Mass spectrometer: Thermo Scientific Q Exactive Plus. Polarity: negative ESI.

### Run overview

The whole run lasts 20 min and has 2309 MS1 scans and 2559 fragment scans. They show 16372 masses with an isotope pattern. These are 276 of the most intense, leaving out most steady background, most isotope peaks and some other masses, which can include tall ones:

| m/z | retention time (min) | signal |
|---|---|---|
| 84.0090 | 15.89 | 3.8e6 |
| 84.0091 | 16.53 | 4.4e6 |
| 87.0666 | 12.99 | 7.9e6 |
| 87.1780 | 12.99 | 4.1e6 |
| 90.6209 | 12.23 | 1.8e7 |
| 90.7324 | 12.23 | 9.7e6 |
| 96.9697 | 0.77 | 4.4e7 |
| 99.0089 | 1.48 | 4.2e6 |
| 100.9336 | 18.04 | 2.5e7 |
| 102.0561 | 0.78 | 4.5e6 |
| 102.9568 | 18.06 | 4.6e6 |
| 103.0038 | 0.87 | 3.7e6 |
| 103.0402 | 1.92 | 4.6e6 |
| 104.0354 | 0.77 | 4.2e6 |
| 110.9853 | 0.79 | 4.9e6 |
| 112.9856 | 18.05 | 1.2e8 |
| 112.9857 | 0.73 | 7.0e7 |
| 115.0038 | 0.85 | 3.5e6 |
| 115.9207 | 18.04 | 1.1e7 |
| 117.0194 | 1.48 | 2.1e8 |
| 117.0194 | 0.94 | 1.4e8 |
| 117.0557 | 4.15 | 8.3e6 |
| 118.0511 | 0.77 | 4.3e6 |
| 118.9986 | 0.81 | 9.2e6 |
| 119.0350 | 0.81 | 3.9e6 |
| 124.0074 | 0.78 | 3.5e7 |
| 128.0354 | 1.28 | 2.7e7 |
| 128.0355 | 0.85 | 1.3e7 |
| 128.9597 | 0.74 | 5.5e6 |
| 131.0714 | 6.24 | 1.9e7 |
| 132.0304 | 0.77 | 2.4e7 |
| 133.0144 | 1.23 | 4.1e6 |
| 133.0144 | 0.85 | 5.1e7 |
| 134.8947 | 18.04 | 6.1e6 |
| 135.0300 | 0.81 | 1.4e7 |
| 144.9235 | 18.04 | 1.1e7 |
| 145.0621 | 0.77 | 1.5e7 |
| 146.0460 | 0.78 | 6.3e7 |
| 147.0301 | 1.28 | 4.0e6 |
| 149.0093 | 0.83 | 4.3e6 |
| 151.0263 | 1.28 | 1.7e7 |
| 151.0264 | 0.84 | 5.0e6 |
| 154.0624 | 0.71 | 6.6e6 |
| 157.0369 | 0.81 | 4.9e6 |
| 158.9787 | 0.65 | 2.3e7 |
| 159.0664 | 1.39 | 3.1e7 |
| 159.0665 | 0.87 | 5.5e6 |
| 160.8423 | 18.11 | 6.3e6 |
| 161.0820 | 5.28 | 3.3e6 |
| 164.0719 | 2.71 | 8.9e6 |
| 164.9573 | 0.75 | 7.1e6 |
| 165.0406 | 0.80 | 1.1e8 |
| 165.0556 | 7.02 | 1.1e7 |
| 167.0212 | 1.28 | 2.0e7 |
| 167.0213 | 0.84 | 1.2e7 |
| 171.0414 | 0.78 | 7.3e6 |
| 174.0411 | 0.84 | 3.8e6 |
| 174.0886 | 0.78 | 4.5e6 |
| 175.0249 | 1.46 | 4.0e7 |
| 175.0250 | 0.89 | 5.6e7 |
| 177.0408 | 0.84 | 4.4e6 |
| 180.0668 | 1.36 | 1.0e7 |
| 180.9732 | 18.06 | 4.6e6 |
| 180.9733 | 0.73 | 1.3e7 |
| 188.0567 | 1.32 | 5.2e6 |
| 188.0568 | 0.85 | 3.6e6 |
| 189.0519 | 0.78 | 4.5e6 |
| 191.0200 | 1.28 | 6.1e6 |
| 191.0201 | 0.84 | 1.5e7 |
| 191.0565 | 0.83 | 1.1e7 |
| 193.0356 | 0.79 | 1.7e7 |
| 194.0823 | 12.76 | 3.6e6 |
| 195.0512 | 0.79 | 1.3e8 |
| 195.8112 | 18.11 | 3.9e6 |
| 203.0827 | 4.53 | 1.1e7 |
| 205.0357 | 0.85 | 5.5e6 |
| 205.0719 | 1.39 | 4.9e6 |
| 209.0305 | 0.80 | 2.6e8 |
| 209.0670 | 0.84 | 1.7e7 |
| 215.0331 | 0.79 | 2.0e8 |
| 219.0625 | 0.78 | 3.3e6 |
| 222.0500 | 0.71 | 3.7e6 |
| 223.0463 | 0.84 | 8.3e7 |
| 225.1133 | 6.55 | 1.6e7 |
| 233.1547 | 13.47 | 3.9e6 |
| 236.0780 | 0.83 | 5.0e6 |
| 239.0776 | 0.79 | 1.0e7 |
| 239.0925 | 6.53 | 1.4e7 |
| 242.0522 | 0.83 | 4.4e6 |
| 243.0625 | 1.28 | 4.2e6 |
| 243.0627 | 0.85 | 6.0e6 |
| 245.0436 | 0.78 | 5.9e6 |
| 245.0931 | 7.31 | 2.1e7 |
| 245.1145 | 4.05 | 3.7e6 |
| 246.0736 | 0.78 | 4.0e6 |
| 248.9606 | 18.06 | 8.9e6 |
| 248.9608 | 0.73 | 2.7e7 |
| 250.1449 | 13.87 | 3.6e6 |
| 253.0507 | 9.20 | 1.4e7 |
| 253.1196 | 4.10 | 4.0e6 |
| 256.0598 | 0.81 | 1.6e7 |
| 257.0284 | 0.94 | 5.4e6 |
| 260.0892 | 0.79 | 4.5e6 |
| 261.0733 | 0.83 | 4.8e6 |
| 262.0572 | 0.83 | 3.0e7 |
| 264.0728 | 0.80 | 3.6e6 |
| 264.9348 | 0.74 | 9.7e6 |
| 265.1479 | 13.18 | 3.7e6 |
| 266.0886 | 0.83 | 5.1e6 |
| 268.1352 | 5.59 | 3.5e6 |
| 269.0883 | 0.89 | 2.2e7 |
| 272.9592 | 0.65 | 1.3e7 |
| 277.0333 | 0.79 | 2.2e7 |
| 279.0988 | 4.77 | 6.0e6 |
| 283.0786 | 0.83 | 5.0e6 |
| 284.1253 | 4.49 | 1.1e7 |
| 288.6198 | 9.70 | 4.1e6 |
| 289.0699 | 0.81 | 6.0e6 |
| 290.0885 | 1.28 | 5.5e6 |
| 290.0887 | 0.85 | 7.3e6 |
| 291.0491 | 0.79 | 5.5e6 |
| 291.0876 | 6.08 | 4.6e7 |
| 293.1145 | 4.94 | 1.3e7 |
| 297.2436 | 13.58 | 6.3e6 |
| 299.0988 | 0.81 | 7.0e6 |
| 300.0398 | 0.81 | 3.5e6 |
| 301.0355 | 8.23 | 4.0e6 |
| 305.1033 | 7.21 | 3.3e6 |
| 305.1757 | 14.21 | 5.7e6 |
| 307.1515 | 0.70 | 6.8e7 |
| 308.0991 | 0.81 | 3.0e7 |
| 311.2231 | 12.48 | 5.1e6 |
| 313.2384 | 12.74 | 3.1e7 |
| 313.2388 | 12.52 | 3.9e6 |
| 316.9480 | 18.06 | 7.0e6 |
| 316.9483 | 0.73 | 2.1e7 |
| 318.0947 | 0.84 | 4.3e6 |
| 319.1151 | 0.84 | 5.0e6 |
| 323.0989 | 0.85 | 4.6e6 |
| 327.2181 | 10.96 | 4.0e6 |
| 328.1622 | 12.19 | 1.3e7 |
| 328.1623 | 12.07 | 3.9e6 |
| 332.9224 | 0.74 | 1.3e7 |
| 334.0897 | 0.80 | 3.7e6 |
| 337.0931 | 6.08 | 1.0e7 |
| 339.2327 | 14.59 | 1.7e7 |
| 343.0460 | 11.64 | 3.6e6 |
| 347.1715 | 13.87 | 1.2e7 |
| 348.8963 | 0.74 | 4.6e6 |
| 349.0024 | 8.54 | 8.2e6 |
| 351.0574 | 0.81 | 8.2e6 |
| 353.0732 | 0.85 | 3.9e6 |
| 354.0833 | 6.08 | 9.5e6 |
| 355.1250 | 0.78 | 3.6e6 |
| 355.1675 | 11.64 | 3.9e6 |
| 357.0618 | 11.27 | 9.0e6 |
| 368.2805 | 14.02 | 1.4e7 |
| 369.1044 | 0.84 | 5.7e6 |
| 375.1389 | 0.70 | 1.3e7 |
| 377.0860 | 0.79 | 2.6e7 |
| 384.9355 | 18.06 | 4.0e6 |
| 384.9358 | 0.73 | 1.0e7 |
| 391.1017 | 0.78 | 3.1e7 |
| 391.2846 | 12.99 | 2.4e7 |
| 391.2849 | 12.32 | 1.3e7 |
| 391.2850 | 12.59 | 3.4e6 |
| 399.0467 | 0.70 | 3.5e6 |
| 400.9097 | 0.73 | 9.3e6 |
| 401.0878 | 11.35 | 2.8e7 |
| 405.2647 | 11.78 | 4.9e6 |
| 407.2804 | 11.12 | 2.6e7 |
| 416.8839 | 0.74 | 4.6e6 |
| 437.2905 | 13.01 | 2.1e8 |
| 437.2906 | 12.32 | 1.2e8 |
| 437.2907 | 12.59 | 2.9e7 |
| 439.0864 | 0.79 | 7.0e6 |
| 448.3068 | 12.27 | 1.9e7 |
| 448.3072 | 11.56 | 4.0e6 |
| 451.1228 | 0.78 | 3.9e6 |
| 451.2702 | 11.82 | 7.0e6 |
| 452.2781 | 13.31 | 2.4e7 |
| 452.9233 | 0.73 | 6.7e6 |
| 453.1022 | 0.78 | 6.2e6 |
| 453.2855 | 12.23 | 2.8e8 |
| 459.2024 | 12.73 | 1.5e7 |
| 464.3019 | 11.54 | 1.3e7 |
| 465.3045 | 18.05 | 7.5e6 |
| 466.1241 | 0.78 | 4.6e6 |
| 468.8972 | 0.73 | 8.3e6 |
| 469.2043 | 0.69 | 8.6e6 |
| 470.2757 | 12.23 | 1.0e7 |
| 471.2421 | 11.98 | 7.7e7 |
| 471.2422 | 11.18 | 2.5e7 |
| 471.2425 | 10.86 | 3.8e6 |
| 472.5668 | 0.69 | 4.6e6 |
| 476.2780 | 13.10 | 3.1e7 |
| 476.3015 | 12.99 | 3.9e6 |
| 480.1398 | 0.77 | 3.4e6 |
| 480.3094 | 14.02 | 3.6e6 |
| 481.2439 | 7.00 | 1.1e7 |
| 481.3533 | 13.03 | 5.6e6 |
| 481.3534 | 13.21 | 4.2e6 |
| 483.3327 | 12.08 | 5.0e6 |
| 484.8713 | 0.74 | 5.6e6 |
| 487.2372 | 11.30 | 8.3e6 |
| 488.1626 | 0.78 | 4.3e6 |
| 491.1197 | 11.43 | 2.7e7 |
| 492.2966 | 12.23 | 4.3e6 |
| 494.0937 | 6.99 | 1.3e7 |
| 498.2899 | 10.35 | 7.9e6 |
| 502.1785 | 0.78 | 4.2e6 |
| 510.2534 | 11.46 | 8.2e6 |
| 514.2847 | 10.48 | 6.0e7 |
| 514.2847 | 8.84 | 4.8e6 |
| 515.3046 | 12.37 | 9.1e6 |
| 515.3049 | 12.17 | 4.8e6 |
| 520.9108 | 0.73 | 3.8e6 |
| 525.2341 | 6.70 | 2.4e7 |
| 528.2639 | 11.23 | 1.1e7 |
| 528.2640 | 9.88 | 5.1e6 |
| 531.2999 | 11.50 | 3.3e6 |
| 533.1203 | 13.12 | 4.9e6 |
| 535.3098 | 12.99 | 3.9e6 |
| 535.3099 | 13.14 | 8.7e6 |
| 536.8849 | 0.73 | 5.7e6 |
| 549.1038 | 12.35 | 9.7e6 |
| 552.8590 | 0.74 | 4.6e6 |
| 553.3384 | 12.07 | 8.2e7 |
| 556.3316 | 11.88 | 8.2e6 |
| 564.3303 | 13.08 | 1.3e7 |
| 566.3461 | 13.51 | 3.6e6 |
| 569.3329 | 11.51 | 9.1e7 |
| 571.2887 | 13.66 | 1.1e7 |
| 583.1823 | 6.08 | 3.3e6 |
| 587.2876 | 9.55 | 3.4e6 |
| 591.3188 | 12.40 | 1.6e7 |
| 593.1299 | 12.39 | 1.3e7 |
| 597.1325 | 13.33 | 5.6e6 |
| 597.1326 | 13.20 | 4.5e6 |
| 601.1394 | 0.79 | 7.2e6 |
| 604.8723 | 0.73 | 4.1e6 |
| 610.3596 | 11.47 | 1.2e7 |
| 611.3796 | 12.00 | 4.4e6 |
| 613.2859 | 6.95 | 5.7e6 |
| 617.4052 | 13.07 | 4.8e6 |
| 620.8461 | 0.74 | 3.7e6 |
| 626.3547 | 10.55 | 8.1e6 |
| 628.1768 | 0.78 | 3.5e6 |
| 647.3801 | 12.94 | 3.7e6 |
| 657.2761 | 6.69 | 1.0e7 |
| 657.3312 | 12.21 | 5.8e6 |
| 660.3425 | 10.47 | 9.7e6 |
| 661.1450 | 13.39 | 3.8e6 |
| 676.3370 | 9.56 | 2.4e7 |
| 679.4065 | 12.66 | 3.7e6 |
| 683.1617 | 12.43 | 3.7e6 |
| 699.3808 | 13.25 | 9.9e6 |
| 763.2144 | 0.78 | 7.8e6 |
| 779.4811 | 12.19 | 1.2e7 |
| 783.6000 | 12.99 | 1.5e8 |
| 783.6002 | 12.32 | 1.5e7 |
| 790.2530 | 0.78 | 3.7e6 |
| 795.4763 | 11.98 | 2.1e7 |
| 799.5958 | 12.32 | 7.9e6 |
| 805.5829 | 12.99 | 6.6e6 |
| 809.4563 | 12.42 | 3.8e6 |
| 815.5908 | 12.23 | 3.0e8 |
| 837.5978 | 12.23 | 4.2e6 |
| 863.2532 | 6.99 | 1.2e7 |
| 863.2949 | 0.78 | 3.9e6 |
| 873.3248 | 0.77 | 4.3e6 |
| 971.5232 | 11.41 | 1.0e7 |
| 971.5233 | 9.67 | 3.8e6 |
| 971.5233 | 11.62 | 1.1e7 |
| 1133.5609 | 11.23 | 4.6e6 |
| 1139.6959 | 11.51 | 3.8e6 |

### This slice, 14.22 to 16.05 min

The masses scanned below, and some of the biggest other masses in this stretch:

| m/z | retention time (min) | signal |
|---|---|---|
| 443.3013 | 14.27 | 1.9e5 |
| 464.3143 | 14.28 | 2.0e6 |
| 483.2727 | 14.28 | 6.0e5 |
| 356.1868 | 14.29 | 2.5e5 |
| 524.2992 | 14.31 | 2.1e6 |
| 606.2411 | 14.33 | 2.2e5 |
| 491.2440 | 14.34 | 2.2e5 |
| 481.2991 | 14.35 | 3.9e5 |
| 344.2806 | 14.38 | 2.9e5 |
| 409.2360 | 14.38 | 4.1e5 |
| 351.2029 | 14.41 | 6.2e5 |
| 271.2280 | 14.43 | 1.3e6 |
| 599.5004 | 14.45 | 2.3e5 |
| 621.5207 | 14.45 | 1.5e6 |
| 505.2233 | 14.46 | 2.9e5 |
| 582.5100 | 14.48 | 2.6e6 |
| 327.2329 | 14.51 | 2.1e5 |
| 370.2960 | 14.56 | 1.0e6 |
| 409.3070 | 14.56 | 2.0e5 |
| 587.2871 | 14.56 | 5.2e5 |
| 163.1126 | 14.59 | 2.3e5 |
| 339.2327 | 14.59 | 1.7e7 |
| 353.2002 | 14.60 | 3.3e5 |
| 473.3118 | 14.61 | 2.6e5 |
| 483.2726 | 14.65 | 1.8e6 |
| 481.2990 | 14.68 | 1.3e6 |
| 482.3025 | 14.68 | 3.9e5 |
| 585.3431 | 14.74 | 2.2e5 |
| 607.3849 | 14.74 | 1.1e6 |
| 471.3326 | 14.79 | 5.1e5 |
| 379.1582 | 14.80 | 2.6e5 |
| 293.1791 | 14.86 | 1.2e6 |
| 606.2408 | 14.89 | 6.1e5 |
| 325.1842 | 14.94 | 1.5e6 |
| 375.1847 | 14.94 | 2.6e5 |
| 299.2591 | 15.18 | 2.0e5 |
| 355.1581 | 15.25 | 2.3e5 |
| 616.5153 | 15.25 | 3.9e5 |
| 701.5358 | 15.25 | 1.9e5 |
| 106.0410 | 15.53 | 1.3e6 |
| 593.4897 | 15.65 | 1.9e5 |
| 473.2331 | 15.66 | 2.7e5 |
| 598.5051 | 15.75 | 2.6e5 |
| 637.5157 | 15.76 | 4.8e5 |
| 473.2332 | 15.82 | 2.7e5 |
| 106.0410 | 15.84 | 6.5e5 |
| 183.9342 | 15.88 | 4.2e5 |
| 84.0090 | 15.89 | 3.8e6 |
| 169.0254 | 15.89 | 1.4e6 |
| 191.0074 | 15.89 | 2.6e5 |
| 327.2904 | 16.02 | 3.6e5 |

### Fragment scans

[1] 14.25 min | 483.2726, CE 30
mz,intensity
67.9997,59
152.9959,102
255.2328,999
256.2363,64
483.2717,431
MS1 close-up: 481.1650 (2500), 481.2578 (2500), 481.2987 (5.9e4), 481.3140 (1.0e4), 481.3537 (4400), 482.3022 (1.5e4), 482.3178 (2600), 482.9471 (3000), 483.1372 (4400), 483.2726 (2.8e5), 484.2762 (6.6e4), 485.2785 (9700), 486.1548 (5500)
Level 3: LPG 16:0 | C22H45O9P | [M-H]-.
Peaks:
- 483.2717 C22H44O9P- precursor
- 255.2328 C16H31O2-
- 152.9959 C3H6O5P-

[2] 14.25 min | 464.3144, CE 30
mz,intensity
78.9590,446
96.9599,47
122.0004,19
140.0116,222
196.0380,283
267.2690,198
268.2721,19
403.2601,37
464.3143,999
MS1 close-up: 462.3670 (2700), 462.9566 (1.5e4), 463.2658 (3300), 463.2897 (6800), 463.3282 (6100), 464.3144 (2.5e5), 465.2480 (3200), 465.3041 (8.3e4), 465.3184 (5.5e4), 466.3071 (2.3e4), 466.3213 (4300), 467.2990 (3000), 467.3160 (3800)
Ion formula C23H47NO6P-; adduct and structure open. Confidence 1.00.
Peaks:
- 464.3143 C23H47NO6P- precursor
- 267.2690 C18H35O-
- 196.0380 C5H11NO5P-
- 140.0116 C2H7NO4P-
- 122.0004 C2H5NO3P-
- 78.9590 O3P-

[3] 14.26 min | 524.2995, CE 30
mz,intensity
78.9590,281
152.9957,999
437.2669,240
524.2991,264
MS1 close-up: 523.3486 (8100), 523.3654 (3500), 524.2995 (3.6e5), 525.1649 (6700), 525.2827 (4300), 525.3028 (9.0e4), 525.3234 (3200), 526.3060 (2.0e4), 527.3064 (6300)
[M-H]- of LPS 18:0, C24H48NO9P; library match, given at the level the spectrum supports. The spectrum gives chain length, not branching or attachment site.
Peaks:
- 524.2991 C24H47NO9P- precursor
- 437.2669 C21H42O7P- loss of C3H5NO2
- 152.9957 C3H6O5P-
- 78.9590 O3P-

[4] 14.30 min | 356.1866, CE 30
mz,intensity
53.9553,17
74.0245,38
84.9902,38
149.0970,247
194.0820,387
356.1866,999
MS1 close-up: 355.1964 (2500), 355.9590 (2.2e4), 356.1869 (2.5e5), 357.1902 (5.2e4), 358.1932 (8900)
Best ion formula, uncertain: C21H26NO4-. Confidence 0.65.
Peaks:
- 356.1866 C21H26NO4- precursor
- 194.0820 C10H12NO3-
- 149.0970 C10H13O-
- 74.0245 C2H4NO2-

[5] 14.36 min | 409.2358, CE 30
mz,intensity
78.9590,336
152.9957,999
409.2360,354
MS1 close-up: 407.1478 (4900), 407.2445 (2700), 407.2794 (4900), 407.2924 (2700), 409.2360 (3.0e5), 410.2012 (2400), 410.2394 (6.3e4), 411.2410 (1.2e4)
Probably LPA 16:0, C19H39O7P, as [M-H]-. Confidence 0.84.
Peaks:
- 409.2360 C19H38O7P- precursor
- 152.9957 C3H6O5P-
- 78.9590 O3P-

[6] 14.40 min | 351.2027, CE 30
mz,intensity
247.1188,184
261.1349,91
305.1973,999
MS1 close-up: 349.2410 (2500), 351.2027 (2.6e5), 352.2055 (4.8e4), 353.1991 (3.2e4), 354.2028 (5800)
Precursor ion composition C16H31O8-; no structure assigned.
Peaks:
- 305.1973 C15H29O6- loss of CH2O2
- 261.1349 C12H21O6- loss of C4H10O2
- 247.1188 C11H19O6-

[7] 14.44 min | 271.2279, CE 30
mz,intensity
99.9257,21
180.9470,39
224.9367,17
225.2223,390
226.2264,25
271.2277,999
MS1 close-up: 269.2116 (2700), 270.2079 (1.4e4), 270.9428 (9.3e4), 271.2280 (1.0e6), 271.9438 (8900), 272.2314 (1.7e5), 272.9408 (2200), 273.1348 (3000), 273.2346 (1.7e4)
Ion formula C16H31O3-; adduct and structure open. Confidence 1.00.
Peaks:
- 271.2277 C16H31O3- precursor
- 225.2223 C15H29O- loss of CH2O2

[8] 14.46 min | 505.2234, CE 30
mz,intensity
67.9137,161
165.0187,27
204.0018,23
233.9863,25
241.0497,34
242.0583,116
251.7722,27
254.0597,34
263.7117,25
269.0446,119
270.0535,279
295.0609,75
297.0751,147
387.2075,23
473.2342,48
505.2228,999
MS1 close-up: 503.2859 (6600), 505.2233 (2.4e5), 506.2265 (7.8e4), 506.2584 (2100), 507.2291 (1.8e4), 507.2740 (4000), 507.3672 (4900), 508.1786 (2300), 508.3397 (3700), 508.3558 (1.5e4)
Ion C30H33O7-, likely [M-H]- of C30H34O7; structure open. Confidence 0.96.
Peaks:
- 505.2228 C30H33O7- precursor
- 295.0609 C17H11O5-
- 270.0535 C15H10O5-•
- 269.0446 C15H9O5-
- 242.0583 C14H10O4-•
- 241.0497 C14H9O4-
- 165.0187 C8H5O4-

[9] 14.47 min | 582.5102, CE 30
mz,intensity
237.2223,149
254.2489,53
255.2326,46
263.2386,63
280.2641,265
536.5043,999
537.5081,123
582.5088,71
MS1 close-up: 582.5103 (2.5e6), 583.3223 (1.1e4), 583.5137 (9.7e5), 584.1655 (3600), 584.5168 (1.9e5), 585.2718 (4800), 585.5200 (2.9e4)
C34H67NO3, [M+HCOO]-: Cer 34:1;O2 or an isomer (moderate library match).
Peaks:
- 582.5088 C35H68NO5- precursor
- 536.5043 C34H66NO3- loss of CH2O2
- 280.2641 C18H34NO-
- 237.2223 C16H29O-

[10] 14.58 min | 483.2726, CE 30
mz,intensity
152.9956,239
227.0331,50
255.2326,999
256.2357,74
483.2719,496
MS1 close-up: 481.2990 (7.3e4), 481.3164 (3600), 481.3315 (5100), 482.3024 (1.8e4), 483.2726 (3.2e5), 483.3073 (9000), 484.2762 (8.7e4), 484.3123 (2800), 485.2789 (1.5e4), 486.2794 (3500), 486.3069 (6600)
Fragments are those of a lysophosphatidylglycerol. Mass fits LPG 16:0, C22H45O9P, as [M-H]-.
Peaks:
- 483.2719 C22H44O9P- precursor
- 255.2326 C16H31O2-
- 227.0331 C6H12O7P-
- 152.9956 C3H6O5P-

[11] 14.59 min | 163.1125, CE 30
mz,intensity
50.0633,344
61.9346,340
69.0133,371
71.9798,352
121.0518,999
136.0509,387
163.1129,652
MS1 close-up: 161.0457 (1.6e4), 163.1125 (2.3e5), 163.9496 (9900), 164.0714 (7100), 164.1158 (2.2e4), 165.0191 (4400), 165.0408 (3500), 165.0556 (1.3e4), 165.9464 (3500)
Ion formula C11H15O-; adduct and structure open. Possibly formed in the source. Some main peaks are unassigned, so the spectrum may be mixed.

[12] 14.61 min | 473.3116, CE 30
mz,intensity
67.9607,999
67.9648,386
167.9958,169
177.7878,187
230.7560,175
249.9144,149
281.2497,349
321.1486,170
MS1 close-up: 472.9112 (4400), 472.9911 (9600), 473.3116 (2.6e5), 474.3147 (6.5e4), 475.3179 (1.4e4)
Ion formula C25H45O8-; adduct and structure open. This scan alone may not settle the call. Some main peaks are unassigned, so the spectrum may be mixed.

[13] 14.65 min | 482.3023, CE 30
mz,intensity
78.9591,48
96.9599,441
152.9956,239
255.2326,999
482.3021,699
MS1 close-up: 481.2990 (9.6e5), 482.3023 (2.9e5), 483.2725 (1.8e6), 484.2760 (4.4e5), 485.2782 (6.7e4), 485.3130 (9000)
Best ion formula, uncertain: C27H45O5S-. The selected precursor is its M+1 isotope peak. Confidence 0.71.

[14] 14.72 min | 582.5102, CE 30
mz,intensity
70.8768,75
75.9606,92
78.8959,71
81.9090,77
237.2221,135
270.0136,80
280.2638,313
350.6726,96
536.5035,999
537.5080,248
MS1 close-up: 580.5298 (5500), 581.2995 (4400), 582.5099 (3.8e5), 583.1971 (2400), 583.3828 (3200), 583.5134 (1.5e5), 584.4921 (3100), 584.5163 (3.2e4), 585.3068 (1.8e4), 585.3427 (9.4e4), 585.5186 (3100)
Ion formula C35H68NO5-; adduct and structure open. Confidence 1.00.
Peaks:
- 536.5035 C34H66NO3- loss of CH2O2
- 280.2638 C18H34NO-
- 237.2221 C16H29O-

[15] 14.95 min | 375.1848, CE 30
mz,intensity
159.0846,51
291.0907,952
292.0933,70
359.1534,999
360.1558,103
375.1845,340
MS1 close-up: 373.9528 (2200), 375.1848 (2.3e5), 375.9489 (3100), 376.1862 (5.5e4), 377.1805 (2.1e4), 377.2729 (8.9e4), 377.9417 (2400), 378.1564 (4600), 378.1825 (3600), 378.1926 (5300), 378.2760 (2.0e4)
Tentative formulas, best first: C20H28N2O3P- 0.58. If right, neutral C20H29N2O3P, [M-H]-. Under C20H28N2O3P-: fragment formulas: 359.1534 C19H24N2O3P-, 291.0907 C14H16N2O3P-.

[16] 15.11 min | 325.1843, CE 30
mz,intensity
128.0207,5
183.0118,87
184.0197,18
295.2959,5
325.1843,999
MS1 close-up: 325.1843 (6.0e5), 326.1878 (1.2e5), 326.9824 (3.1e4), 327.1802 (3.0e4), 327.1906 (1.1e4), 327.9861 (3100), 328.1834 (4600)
Tentatively Dodecylbenzenesulfonic acid, CCCCCCCCCCCCc1ccc(S(=O)(=O)O)cc1 or a related isomer (C18H30O3S, [M-H]-). Confidence 0.60.
Peaks:
- 325.1843 C18H29O3S- precursor
- 184.0197 C8H8O3S-•
- 183.0118 C8H7O3S-

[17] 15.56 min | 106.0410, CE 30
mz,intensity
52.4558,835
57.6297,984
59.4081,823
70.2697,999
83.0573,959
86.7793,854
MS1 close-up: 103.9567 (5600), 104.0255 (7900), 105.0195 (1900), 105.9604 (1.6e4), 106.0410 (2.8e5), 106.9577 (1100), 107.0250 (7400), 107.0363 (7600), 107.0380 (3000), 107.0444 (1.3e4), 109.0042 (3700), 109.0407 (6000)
Best ion formula, uncertain: C5H4N3-. This scan alone may not settle the call. Some main peaks are unassigned, so the spectrum may be mixed.

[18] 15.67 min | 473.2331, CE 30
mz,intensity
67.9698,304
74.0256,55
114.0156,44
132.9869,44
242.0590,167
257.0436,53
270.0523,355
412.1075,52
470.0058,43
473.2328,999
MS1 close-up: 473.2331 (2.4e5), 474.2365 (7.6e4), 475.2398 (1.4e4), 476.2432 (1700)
Best ion formula, uncertain: C30H33O5-. This scan alone may not settle the call.

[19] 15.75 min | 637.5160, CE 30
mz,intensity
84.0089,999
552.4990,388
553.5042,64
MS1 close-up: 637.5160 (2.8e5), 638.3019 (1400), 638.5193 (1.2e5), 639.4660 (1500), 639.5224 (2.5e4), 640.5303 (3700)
Tentative formulas, best first: C37H69N2O6- 0.25.

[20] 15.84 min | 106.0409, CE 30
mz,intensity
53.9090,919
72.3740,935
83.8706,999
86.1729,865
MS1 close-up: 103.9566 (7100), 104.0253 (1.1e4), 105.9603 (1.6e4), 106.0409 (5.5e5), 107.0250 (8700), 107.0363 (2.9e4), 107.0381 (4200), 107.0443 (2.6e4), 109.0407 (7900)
Best ion formula, uncertain: C5H4N3-. This scan alone may not settle the call. Some main peaks are unassigned, so the spectrum may be mixed.

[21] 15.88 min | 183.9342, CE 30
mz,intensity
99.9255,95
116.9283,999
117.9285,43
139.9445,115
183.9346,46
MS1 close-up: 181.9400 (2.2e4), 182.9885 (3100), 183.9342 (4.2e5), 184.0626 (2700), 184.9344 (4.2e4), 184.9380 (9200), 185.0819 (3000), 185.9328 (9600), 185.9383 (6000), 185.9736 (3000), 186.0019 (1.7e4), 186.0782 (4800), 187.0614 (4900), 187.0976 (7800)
Reads as inorganic or metal-containing ion. Confidence 0.80.

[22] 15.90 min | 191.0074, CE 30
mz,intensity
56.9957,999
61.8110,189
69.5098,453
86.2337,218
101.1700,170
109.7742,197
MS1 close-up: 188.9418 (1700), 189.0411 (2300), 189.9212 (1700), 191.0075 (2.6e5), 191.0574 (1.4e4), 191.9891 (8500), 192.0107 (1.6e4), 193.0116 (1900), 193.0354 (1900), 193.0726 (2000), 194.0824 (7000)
Ion formula C6H4N2NaO4-; adduct and structure open. This ion alone may not settle the call. Some main peaks are unassigned, so the spectrum may be mixed.

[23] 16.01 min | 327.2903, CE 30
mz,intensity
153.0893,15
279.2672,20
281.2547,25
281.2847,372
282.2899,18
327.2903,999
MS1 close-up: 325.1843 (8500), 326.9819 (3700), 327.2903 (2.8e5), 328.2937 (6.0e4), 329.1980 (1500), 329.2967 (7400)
Ion formula C20H39O3-; adduct and structure open. This scan alone may not settle the call. Confidence 0.97.
Peaks:
- 327.2903 C20H39O3- precursor
- 281.2847 C19H37O- loss of CH2O2

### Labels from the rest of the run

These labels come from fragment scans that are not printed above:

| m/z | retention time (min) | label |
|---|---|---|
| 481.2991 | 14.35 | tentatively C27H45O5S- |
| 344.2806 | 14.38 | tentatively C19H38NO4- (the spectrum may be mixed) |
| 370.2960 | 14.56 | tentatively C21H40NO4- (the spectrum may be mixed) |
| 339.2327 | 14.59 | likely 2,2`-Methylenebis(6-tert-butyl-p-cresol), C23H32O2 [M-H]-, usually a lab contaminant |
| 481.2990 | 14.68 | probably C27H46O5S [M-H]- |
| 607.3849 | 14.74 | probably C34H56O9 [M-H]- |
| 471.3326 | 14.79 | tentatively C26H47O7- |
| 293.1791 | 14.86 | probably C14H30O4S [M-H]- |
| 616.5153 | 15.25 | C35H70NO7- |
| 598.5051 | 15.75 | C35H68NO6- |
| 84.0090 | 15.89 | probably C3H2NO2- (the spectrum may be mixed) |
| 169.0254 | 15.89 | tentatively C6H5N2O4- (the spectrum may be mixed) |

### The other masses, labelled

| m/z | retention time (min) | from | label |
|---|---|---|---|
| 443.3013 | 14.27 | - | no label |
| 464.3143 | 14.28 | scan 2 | C23H47NO6P- |
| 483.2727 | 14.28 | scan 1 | LPG 16:0, C22H45O9P [M-H]- |
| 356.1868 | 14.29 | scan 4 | tentatively C21H26NO4- |
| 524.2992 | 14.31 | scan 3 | putatively LPS 18:0, C24H48NO9P [M-H]- |
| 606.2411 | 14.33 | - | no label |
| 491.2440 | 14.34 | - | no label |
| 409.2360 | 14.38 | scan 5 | likely LPA 16:0, C19H39O7P [M-H]- |
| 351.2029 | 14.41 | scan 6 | C16H31O8- |
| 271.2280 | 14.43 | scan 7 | C16H31O3- |
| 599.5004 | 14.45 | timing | probably [M+NO3]- of the molecule that gives 582.5100 (tentatively Cer 34:1;O2 or an isomer) |
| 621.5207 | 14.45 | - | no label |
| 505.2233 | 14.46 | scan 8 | probably C30H34O7 [M-H]- |
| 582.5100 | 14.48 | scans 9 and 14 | tentatively Cer 34:1;O2 or an isomer, C34H67NO3 [M+HCOO]- |
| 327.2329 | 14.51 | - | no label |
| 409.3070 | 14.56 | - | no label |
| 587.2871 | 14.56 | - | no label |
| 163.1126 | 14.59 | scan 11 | probably C11H15O- (the spectrum may be mixed) |
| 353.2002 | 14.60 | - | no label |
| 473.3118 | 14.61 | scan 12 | probably C25H45O8- (the spectrum may be mixed) |
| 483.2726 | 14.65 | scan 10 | LPG 16:0, C22H45O9P [M-H]- |
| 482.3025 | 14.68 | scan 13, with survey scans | probably an isotope peak of 481.2990 |
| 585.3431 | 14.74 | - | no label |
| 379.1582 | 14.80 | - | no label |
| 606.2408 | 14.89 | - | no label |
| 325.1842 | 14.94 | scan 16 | tentatively Dodecylbenzenesulfonic acid or an isomer, C18H30O3S [M-H]-, usually a lab contaminant |
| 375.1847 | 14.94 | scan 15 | no label |
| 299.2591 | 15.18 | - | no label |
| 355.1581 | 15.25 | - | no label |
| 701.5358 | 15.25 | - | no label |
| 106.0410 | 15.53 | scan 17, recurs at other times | tentatively C5H4N3- (the spectrum may be mixed) (perhaps background, or a peak's tail) |
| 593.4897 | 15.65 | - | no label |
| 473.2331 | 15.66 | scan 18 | tentatively C30H33O5- |
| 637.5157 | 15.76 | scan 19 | no label |
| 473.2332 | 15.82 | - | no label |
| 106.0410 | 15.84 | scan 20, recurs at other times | tentatively C5H4N3- (the spectrum may be mixed) (perhaps background, or a peak's tail) |
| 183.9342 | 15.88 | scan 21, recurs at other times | probably an inorganic or metal-containing ion (perhaps background, or a peak's tail) |
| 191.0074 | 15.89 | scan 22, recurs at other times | probably C6H4N2NaO4- (the spectrum may be mixed) (perhaps background, or a peak's tail) |
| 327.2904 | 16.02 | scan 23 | probably C20H39O3- |

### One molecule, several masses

- At 14.48 min, 2 masses probably come from one molecule, tentatively Cer 34:1;O2 or an isomer (C34H67NO3): 582.5100 [M+HCOO]- and 599.5004 [M+NO3]-.